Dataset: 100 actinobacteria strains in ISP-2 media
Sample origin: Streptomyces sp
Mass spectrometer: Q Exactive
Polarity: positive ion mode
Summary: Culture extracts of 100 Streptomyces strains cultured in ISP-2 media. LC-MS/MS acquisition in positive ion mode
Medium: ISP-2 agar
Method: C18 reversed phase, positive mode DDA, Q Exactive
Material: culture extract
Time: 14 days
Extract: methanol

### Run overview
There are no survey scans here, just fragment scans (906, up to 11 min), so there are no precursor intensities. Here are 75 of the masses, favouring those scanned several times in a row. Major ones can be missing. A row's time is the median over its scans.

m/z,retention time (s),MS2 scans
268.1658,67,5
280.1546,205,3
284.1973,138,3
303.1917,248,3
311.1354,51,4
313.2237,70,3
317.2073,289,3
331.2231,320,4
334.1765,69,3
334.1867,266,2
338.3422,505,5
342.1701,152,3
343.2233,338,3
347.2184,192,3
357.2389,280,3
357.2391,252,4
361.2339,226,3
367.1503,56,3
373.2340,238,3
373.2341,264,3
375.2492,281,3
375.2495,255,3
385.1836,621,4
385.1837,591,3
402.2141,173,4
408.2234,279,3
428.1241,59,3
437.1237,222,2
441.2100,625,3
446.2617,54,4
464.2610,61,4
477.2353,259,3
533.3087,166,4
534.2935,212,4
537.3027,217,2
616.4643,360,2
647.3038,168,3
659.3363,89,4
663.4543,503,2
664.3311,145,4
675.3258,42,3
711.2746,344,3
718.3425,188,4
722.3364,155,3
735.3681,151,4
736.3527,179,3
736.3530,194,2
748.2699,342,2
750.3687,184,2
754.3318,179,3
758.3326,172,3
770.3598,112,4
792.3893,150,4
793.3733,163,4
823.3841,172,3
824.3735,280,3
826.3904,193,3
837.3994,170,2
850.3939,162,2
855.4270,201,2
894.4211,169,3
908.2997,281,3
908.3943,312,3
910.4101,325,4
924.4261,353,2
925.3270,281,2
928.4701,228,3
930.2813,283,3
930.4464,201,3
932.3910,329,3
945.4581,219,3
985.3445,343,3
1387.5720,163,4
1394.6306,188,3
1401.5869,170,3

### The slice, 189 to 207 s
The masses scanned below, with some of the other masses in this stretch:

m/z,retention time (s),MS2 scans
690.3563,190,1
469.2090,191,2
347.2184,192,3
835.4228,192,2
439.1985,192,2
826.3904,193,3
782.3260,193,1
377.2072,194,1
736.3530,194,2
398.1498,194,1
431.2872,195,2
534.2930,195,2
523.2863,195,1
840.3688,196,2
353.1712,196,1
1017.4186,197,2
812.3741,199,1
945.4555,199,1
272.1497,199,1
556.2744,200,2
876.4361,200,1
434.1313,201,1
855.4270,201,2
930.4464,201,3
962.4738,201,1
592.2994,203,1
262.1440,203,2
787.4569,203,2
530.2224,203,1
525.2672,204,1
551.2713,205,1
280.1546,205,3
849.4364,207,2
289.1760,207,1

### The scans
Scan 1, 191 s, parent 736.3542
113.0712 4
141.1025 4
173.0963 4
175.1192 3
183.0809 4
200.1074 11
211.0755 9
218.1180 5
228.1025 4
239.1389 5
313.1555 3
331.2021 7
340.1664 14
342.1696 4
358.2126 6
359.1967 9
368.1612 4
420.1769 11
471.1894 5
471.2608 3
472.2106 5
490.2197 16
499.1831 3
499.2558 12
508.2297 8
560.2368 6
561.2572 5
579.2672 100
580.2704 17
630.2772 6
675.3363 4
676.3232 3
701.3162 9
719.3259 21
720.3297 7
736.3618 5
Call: Losses from the precursor: NH3 to 719.3259.

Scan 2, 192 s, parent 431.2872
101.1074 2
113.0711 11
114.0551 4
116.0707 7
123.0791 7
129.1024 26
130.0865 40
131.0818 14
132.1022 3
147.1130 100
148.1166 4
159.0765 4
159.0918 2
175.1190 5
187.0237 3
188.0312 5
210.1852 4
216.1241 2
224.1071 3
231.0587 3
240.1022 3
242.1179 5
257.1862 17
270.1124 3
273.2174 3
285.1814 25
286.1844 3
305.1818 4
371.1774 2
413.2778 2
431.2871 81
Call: C20H39N4O6+; most likely C20H38N4O6 as [M+H]+. No structure assigned. Class: Carboxylic acids and derivatives.

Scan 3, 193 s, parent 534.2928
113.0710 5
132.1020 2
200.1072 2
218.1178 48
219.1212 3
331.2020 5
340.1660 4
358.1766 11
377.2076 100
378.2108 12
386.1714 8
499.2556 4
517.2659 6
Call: C26H40N5O7+; most likely C26H39N5O7 as [M+H]+. No structure assigned. Class: Carboxylic acids and derivatives.

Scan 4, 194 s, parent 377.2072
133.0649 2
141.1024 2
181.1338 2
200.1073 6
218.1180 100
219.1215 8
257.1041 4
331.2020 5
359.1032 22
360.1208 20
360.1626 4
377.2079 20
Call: C20H29N2O5+; most likely C20H28N2O5 as [M+H]+. No structure assigned.

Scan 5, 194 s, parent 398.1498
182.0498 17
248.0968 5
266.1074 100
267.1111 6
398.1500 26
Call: Likely 2-Methylthioribosyl-trans-zeatin, CSc1nc(NCC=C(C)CO)c2ncn(C3OC(CO)C(O)C3O)c2n1 (C16H23N5O5S, [M+H]+).
Structure candidates for C16H23N5O5S [M+H]+, most likely first: 2-Methylthioribosyl-trans-zeatin, CSc1nc(NCC=C(C)CO)c2ncn(C3OC(CO)C(O)C3O)c2n1, p=0.71; other, p=0.29

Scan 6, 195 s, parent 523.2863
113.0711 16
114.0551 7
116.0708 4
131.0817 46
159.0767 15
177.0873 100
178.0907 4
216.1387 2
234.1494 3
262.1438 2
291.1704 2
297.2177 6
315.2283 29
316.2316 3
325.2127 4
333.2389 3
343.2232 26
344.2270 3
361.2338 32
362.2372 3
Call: Losses from the precursor: C6H10O5 to 361.2338, C6H12O6 to 343.2232. By mass alone: 131.0817 C5H11N2O2+, 114.0551 C5H8NO2+, 113.0711 C5H9N2O+.

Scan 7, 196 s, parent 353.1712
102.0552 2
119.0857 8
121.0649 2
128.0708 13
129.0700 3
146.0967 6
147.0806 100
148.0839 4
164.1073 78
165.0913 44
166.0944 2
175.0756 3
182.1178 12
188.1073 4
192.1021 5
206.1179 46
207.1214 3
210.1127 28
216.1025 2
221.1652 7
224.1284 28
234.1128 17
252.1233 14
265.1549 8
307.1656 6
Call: Ion formula probably C17H25N2O6+.

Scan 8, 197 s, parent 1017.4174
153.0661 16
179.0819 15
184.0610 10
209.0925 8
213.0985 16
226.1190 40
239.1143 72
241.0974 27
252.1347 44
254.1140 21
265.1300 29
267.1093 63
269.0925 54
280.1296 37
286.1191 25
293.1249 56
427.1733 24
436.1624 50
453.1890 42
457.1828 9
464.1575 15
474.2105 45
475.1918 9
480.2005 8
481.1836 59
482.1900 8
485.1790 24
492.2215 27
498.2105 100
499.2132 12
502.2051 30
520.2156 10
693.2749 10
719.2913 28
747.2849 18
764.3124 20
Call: By mass alone: 153.0661 C7H9N2O2+.

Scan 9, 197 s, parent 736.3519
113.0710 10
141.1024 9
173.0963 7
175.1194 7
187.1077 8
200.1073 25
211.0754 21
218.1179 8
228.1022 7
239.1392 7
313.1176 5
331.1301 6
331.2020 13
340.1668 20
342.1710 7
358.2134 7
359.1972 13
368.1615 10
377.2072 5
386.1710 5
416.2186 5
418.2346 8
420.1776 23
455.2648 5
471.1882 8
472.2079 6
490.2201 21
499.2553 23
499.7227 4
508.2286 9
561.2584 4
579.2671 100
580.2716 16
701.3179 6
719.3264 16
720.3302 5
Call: Tentative formulas, best first: C33H50N7O12+, score 0.22; C38H50N5O10+, score 0.09. Losses from the precursor: NH3 to 719.3264. By mass alone: 141.1024 C7H13N2O+, 113.0710 C5H9N2O+.

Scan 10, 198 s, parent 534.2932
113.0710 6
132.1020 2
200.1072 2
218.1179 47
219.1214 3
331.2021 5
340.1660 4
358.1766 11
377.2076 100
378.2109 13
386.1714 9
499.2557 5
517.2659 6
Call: C26H40N5O7+; most likely C26H39N5O7 as [M+H]+. No structure assigned. Class: Carboxylic acids and derivatives.

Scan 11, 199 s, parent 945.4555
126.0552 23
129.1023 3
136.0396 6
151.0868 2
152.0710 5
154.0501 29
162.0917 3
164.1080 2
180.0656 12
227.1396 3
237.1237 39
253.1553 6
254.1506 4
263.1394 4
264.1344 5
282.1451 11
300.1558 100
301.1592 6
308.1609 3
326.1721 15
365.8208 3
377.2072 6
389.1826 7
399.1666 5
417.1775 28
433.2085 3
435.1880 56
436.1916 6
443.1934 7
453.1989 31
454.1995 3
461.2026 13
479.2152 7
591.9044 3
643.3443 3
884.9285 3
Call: By mass alone: 154.0501 C7H8NO3+, 126.0552 C6H8NO2+.

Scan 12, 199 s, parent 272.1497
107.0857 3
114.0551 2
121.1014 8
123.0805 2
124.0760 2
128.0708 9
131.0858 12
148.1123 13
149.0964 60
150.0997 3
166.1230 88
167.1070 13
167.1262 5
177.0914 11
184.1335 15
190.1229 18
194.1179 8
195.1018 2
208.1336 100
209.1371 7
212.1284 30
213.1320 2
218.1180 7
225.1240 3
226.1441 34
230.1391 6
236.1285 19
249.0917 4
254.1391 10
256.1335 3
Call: Ion formula C13H22NO5+; adduct and structure open. Class: Carboxylic acids and derivatives.

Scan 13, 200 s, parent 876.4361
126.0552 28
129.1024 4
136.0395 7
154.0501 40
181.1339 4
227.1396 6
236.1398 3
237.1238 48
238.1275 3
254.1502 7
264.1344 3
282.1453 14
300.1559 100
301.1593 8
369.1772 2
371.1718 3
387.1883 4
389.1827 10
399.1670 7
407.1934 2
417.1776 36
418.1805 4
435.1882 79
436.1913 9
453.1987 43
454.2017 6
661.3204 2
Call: By mass alone: 154.0501 C7H8NO3+, 126.0552 C6H8NO2+.

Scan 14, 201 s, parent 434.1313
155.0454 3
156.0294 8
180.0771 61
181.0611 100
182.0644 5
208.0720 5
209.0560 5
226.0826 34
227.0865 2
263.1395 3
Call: No confident match or formula.

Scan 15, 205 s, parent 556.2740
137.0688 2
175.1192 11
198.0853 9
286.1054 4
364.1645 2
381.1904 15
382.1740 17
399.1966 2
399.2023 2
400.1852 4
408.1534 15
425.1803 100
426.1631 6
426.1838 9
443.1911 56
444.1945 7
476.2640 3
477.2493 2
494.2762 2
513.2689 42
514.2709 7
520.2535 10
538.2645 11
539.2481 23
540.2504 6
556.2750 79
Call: This mass peaks at the same time as that of scan 3, and together they fit one molecule, C26H39N5O7, as [M+H]+ there and [M+Na]+ here. That would make the ion C26H39N5NaO7+.

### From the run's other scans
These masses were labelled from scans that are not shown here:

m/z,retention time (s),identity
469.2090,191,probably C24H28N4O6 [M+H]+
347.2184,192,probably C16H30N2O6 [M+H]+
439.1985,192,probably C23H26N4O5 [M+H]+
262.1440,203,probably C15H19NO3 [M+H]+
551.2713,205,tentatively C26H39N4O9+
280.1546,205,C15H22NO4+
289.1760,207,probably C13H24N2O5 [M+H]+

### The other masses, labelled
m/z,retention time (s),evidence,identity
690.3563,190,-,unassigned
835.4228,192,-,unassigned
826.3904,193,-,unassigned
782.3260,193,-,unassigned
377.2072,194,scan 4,probably C20H28N2O5 [M+H]+
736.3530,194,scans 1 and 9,unassigned
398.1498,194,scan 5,"likely 2-Methylthioribosyl-trans-zeatin, C16H23N5O5S [M+H]+"
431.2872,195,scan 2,probably C20H38N4O6 [M+H]+
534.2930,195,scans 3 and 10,probably C26H39N5O7 [M+H]+
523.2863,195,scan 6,unassigned
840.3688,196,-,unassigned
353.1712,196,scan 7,tentatively C17H25N2O6+
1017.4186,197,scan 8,unassigned
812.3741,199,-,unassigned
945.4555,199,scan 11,unassigned
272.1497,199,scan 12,C13H22NO5+
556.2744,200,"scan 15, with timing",probably [M+Na]+ of the molecule that gives 534.2930 (C26H39N5O7)
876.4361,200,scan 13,unassigned
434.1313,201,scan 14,unassigned
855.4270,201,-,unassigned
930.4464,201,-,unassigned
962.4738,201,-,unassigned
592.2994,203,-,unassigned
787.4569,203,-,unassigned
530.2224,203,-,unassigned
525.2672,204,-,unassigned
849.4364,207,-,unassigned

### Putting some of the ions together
- At 195 s, 2 masses probably come from one molecule, C26H39N5O7: 534.2930 [M+H]+ and 556.2744 [M+Na]+.